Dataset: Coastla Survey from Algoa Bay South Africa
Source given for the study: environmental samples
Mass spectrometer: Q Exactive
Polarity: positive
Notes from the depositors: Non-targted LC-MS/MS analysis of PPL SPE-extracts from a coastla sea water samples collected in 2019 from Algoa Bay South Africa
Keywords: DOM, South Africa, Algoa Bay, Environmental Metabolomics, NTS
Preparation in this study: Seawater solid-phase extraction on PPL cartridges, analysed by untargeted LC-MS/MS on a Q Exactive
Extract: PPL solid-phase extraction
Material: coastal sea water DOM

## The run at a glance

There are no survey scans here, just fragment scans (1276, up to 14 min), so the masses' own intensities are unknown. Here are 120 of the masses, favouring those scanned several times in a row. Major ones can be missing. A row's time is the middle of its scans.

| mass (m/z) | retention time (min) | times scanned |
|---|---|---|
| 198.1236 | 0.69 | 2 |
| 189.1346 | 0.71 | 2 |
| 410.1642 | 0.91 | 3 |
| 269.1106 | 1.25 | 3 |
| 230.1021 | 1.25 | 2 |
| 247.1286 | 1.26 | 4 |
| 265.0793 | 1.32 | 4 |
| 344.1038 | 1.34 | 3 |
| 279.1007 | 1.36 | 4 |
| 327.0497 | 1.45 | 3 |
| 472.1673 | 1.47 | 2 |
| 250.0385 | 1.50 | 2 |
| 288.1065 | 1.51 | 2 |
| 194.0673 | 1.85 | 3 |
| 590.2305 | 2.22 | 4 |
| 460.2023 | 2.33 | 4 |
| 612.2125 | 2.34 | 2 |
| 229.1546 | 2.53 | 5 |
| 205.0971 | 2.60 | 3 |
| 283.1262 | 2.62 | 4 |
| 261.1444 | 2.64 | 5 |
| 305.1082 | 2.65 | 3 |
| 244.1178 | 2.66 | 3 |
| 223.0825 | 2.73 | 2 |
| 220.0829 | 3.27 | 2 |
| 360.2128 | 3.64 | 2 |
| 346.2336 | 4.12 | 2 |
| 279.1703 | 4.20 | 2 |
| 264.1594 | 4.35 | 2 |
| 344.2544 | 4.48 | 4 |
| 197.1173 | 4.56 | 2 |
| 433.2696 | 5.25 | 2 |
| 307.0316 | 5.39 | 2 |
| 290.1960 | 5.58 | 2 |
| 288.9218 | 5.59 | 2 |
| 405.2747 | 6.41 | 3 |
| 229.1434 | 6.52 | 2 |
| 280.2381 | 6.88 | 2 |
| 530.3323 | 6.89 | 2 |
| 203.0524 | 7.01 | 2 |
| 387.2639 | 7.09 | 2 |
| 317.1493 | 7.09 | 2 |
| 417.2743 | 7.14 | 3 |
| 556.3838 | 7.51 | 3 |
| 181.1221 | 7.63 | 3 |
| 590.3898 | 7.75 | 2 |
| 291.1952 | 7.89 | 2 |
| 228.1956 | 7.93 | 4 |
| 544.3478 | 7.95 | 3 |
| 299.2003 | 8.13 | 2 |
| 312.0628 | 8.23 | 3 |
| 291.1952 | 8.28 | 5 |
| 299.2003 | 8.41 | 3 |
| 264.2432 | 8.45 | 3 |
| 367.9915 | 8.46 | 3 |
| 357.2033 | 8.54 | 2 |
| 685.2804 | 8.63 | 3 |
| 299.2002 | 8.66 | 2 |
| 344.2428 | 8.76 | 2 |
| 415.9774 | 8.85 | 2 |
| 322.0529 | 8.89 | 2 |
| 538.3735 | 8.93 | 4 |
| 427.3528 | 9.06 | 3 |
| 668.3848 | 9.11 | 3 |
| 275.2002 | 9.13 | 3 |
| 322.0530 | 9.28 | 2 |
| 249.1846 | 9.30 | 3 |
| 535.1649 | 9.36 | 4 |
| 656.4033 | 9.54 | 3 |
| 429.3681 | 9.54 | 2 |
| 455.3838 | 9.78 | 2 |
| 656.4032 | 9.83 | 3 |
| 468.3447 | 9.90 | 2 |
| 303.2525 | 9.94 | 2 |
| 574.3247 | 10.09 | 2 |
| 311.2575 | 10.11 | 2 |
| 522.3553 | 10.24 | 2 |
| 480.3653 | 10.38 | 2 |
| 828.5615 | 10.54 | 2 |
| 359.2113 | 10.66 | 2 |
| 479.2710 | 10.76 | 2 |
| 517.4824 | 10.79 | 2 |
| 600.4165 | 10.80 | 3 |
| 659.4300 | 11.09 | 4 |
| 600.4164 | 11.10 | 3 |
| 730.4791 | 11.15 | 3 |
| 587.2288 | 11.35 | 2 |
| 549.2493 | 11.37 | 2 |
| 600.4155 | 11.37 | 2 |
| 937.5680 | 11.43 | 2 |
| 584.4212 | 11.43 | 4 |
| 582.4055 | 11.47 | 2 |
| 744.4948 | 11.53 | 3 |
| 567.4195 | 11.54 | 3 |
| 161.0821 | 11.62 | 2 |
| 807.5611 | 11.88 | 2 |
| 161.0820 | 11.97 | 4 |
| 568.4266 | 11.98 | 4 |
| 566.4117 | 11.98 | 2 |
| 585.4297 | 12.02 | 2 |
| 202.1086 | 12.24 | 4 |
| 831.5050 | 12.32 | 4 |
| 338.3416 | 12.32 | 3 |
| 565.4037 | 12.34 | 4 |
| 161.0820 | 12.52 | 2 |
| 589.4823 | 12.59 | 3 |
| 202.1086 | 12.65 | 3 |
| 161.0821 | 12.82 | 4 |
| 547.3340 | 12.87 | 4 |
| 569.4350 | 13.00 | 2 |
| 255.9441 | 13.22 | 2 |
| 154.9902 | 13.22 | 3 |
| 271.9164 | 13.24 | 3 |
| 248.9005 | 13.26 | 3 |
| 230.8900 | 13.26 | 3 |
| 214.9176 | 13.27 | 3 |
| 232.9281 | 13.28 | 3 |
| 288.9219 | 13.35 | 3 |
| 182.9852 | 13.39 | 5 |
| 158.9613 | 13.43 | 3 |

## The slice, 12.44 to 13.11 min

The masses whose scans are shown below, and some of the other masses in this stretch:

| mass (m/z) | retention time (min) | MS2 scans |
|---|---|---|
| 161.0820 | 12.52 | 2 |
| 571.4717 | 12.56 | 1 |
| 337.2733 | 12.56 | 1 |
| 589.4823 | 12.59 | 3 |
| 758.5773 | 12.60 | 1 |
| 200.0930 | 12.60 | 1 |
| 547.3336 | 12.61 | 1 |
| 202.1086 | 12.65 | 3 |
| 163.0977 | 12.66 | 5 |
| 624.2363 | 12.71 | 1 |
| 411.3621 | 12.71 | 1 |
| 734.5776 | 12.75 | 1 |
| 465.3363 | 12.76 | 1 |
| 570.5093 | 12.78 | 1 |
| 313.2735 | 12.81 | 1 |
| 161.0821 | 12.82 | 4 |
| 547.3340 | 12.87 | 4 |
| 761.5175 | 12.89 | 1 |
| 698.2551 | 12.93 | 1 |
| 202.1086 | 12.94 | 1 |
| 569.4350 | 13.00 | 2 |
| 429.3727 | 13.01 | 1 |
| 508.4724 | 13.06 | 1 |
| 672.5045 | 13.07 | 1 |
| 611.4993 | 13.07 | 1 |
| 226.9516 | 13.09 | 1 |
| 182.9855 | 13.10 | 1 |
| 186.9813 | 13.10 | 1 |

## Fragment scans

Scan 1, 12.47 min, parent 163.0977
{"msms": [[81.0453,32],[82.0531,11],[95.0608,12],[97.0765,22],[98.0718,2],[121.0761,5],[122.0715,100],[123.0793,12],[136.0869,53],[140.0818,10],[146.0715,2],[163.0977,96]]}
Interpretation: Ion formula C8H11N4+; adduct and structure open.
Assigned peaks:
- 81.0453 C4H5N2+ loss of C4H6N2
- 95.0608 C5H7N2+ loss of C3H4N2
- 97.0765 C5H9N2+ loss of C3H2N2
- 121.0761 C7H9N2+ loss of CH2N2
- 122.0715 C6H8N3+ loss of C2H3N
- 123.0793 C6H9N3+•
- 136.0869 C7H10N3+ loss of HCN
- 163.0977 C8H11N4+ (precursor)

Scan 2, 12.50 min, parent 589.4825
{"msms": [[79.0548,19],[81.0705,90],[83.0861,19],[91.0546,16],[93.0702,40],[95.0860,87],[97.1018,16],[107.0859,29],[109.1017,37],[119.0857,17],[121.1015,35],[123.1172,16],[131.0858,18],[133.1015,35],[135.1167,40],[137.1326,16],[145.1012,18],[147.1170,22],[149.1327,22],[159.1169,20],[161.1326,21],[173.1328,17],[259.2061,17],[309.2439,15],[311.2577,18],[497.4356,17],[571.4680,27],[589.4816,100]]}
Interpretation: Ion formula C37H65O5+; adduct and structure open.
Assigned peaks:
- 79.0548 C6H7+
- 81.0705 C6H9+
- 83.0861 C6H11+
- 91.0546 C7H7+
- 93.0702 C7H9+
- 95.0860 C7H11+
- 97.1018 C7H13+
- 107.0859 C8H11+
- 109.1017 C8H13+
- 119.0857 C9H11+
- 121.1015 C9H13+
- 123.1172 C9H15+
- 131.0858 C10H11+
- 133.1015 C10H13+
- 135.1167 C10H15+
- 137.1326 C10H17+
- 145.1012 C11H13+
- 147.1170 C11H15+
- 149.1327 C11H17+
- 159.1169 C12H15+
- 161.1326 C12H17+
- 173.1328 C13H17+
- 259.2061 C18H27O+
- 309.2439 C19H33O3+
- 311.2577 C19H35O3+
- 497.4356 C34H57O2+ loss of C3H8O3
- 589.4816 C37H65O5+ (precursor)

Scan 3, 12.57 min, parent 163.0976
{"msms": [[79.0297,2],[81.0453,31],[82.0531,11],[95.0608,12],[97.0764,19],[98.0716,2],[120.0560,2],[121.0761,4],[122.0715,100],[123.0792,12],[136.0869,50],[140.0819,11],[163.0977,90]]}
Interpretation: Ion formula C8H11N4+; adduct and structure open.
Assigned peaks:
- 81.0453 C4H5N2+ loss of C4H6N2
- 95.0608 C5H7N2+ loss of C3H4N2
- 97.0764 C5H9N2+ loss of C3H2N2
- 121.0761 C7H9N2+ loss of CH2N2
- 122.0715 C6H8N3+ loss of C2H3N
- 123.0792 C6H9N3+•
- 136.0869 C7H10N3+ loss of HCN
- 163.0977 C8H11N4+ (precursor)

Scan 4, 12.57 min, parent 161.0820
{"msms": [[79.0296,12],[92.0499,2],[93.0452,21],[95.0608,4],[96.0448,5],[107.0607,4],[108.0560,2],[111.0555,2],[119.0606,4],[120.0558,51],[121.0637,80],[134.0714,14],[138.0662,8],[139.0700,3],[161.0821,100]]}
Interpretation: Ion formula C8H9N4+; adduct and structure open.
Assigned peaks:
- 79.0296 C4H3N2+ loss of C4H6N2
- 93.0452 C5H5N2+ loss of C3H4N2
- 95.0608 C5H7N2+ loss of C3H2N2
- 107.0607 C6H7N2+ loss of C2H2N2
- 119.0606 C7H7N2+ loss of CH2N2
- 120.0558 C6H6N3+ loss of C2H3N
- 121.0637 C6H7N3+•
- 134.0714 C7H8N3+ loss of HCN
- 161.0821 C8H9N4+ (precursor)

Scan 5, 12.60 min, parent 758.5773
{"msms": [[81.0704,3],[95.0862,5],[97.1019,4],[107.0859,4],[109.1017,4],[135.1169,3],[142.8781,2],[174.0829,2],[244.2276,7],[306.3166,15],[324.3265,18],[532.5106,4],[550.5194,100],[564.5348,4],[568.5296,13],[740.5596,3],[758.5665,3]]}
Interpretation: Tentative formulas, best first: C42H80NO10+, score 0.88. If right, neutral C42H79NO10, [M+H]+. If C42H80NO10+: peaks explained: 568.5296 C35H70NO4+, 564.5348 C36H70NO3+, 550.5194 C35H68NO3+, 532.5106 C35H66NO2+, 324.3265 C21H42NO+, 306.3166 C21H40N+, 244.2276 C14H30NO2+, 97.1019 C7H13+, 95.0862 C7H11+.

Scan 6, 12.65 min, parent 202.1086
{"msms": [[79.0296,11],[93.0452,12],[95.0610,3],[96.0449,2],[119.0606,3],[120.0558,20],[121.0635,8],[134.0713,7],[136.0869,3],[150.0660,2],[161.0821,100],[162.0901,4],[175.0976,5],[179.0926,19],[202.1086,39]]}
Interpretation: Ion formula C10H12N5+; adduct and structure open.
Assigned peaks:
- 79.0296 C4H3N2+
- 93.0452 C5H5N2+
- 120.0558 C6H6N3+ loss of C4H6N2
- 134.0713 C7H8N3+ loss of C3H4N2
- 161.0821 C8H9N4+ loss of C2H3N
- 175.0976 C9H11N4+ loss of HCN
- 202.1086 C10H12N5+ (precursor)

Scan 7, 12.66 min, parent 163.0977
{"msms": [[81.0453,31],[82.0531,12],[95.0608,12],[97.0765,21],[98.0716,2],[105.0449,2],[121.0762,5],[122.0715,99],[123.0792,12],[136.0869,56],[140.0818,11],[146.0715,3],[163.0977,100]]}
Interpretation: Ion formula C8H11N4+; adduct and structure open.
Assigned peaks:
- 81.0453 C4H5N2+ loss of C4H6N2
- 95.0608 C5H7N2+ loss of C3H4N2
- 97.0765 C5H9N2+ loss of C3H2N2
- 121.0762 C7H9N2+ loss of CH2N2
- 122.0715 C6H8N3+ loss of C2H3N
- 123.0792 C6H9N3+•
- 136.0869 C7H10N3+ loss of HCN
- 163.0977 C8H11N4+ (precursor)

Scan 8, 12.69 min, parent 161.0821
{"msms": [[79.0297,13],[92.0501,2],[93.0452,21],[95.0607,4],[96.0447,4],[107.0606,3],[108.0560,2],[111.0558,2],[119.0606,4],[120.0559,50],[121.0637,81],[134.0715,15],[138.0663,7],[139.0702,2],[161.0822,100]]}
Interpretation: Ion formula C8H9N4+; adduct and structure open.
Assigned peaks:
- 79.0297 C4H3N2+ loss of C4H6N2
- 93.0452 C5H5N2+ loss of C3H4N2
- 95.0607 C5H7N2+ loss of C3H2N2
- 119.0606 C7H7N2+ loss of CH2N2
- 120.0559 C6H6N3+ loss of C2H3N
- 121.0637 C6H7N3+•
- 134.0715 C7H8N3+ loss of HCN
- 161.0822 C8H9N4+ (precursor)

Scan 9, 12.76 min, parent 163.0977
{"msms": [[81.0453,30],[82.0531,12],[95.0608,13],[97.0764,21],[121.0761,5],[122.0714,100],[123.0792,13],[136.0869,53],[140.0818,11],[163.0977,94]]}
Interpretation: Ion formula C8H11N4+; adduct and structure open.
Assigned peaks:
- 81.0453 C4H5N2+ loss of C4H6N2
- 95.0608 C5H7N2+ loss of C3H4N2
- 97.0764 C5H9N2+ loss of C3H2N2
- 121.0761 C7H9N2+ loss of CH2N2
- 122.0714 C6H8N3+ loss of C2H3N
- 123.0792 C6H9N3+•
- 136.0869 C7H10N3+ loss of HCN
- 163.0977 C8H11N4+ (precursor)

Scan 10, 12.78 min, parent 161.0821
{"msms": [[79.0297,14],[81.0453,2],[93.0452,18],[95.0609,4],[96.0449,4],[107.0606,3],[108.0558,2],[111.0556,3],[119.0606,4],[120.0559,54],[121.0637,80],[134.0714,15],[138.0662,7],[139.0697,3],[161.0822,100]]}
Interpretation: Ion formula C8H9N4+; adduct and structure open.
Assigned peaks:
- 79.0297 C4H3N2+ loss of C4H6N2
- 93.0452 C5H5N2+ loss of C3H4N2
- 95.0609 C5H7N2+ loss of C3H2N2
- 119.0606 C7H7N2+ loss of CH2N2
- 120.0559 C6H6N3+ loss of C2H3N
- 121.0637 C6H7N3+•
- 134.0714 C7H8N3+ loss of HCN
- 161.0822 C8H9N4+ (precursor)

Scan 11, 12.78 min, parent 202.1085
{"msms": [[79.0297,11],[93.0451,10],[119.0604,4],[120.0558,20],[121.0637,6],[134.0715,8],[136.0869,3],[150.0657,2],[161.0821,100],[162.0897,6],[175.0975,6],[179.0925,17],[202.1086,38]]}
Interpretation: Ion formula C10H12N5+; adduct and structure open.
Assigned peaks:
- 79.0297 C4H3N2+
- 93.0451 C5H5N2+
- 119.0604 C7H7N2+ loss of C3H5N3
- 120.0558 C6H6N3+ loss of C4H6N2
- 134.0715 C7H8N3+ loss of C3H4N2
- 161.0821 C8H9N4+ loss of C2H3N
- 175.0975 C9H11N4+ loss of HCN
- 202.1086 C10H12N5+ (precursor)

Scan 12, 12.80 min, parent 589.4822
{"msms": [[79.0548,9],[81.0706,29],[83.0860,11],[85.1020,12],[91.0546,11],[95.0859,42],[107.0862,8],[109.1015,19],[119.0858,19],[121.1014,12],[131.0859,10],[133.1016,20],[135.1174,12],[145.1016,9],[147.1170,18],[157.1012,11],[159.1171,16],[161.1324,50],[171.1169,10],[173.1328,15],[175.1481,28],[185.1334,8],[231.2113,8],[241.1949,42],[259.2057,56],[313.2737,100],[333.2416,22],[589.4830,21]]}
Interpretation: C37H65O5+; most likely C37H64O5 as [M+H]+. No structure assigned.
Assigned peaks:
- 79.0548 C6H7+
- 81.0706 C6H9+
- 83.0860 C6H11+
- 85.1020 C6H13+
- 91.0546 C7H7+
- 95.0859 C7H11+
- 107.0862 C8H11+
- 109.1015 C8H13+
- 119.0858 C9H11+
- 121.1014 C9H13+
- 131.0859 C10H11+
- 133.1016 C10H13+
- 135.1174 C10H15+
- 145.1016 C11H13+
- 147.1170 C11H15+
- 157.1012 C12H13+
- 159.1171 C12H15+
- 161.1324 C12H17+
- 171.1169 C13H15+
- 173.1328 C13H17+
- 175.1481 C13H19+
- 185.1334 C14H17+
- 231.2113 C17H27+
- 241.1949 C18H25+
- 259.2057 C18H27O+
- 313.2737 C19H37O3+
- 333.2416 C21H33O3+
- 589.4830 C37H65O5+ (precursor)

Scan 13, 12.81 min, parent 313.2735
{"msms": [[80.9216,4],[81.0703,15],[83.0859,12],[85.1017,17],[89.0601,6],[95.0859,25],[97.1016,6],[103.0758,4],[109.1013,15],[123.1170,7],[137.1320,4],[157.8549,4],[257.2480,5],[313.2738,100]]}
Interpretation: Ion formula C19H37O3+; adduct and structure open. Likely class: Glycerolipids.
Assigned peaks:
- 81.0703 C6H9+
- 83.0859 C6H11+
- 85.1017 C6H13+
- 95.0859 C7H11+
- 97.1016 C7H13+
- 103.0758 C5H11O2+
- 109.1013 C8H13+
- 123.1170 C9H15+
- 137.1320 C10H17+
- 257.2480 C16H33O2+ loss of C3H4O
- 313.2738 C19H37O3+ (precursor)

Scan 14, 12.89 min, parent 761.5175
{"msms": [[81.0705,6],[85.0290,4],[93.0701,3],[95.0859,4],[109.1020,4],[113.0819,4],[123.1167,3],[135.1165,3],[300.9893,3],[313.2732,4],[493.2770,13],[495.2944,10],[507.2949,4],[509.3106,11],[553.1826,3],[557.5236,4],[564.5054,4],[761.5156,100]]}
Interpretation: Low-mass fragments fit 135.1165 C10H15+, 123.1167 C9H15+, 113.0819 C4H9N4+, 95.0859 C7H11+, 93.0701 C7H9+, 85.0290 C4H5O2+, 81.0705 C6H9+.

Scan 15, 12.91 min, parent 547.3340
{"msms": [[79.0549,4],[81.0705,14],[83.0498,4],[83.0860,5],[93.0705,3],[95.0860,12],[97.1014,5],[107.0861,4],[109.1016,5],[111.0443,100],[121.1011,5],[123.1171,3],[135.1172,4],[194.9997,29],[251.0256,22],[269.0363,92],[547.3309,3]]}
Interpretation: Low-mass fragments fit 121.1011 C9H13+, 111.0443 C6H7O2+, 97.1014 C7H13+, 95.0860 C7H11+, 83.0860 C6H11+, 81.0705 C6H9+.

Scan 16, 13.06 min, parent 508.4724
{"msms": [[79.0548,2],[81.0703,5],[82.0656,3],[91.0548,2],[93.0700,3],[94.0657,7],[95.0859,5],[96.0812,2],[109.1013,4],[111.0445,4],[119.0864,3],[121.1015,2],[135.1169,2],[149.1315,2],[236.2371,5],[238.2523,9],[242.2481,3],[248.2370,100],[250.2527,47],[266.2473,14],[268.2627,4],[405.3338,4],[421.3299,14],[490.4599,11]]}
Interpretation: Probably Cer 32:2;O2, C32H61NO3, as [M+H]+.
Assigned peaks:
- 81.0703 C6H9+
- 94.0657 C6H8N+
- 95.0859 C7H11+
- 111.0445 C6H7O2+
- 236.2371 C16H30N+
- 238.2523 C16H32N+
- 248.2370 C17H30N+
- 250.2527 C17H32N+
- 266.2473 C17H32NO+

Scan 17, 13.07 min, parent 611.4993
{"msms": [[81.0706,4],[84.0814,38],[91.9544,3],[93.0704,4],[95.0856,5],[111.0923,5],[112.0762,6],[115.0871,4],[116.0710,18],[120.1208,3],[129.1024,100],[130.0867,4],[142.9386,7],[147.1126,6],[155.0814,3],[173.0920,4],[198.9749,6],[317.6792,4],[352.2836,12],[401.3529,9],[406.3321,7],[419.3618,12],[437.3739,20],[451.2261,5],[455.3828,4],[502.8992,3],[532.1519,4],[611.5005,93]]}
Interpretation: Best ion formula, uncertain: C35H67N2O6+.
Assigned peaks:
- 84.0814 C5H10N+
- 93.0704 C7H9+
- 95.0856 C7H11+
- 111.0923 C6H11N2+
- 112.0762 C6H10NO+
- 116.0710 C5H10NO2+
- 129.1024 C6H13N2O+
- 130.0867 C6H12NO2+
- 147.1126 C6H15N2O2+
- 173.0920 C7H13N2O3+
- 406.3321 C25H44NO3+
- 437.3739 C26H49N2O3+
- 611.5005 C35H67N2O6+ (precursor)

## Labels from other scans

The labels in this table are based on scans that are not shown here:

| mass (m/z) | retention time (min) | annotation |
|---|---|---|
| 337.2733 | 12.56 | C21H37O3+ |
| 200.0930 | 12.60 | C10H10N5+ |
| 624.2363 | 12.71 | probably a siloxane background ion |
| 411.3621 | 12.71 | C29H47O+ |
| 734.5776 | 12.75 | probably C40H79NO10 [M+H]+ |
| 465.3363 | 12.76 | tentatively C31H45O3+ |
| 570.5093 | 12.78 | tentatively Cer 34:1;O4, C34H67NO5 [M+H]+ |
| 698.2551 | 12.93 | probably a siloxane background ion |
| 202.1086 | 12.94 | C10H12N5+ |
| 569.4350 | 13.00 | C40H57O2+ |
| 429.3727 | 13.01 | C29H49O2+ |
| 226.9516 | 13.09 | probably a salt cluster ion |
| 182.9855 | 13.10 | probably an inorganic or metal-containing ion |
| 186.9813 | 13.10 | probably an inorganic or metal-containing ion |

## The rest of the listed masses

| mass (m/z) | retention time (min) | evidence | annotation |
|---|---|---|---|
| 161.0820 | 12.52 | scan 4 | C8H9N4+ |
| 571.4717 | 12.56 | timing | probably [M+H-H2O]+ of the molecule that gives 589.4823 (C37H64O5) |
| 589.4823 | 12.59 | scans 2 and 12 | probably C37H64O5 [M+H]+ |
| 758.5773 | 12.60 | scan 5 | not assigned |
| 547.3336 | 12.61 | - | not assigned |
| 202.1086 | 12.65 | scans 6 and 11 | C10H12N5+ |
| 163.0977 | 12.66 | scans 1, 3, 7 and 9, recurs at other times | C8H11N4+ (perhaps background, or a peak's tail) |
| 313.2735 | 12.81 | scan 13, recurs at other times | C19H37O3+ (perhaps background, or a peak's tail) |
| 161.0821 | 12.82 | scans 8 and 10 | C8H9N4+ |
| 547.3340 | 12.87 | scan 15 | not assigned |
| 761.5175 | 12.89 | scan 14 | not assigned |
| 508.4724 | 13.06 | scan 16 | likely Cer 32:2;O2, C32H61NO3 [M+H]+ |
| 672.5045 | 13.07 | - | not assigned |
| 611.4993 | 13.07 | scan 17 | tentatively C35H67N2O6+ |

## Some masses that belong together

- At 12.59 min, 2 masses probably come from one molecule, C37H64O5: 589.4823 [M+H]+ and 571.4717 [M+H-H2O]+.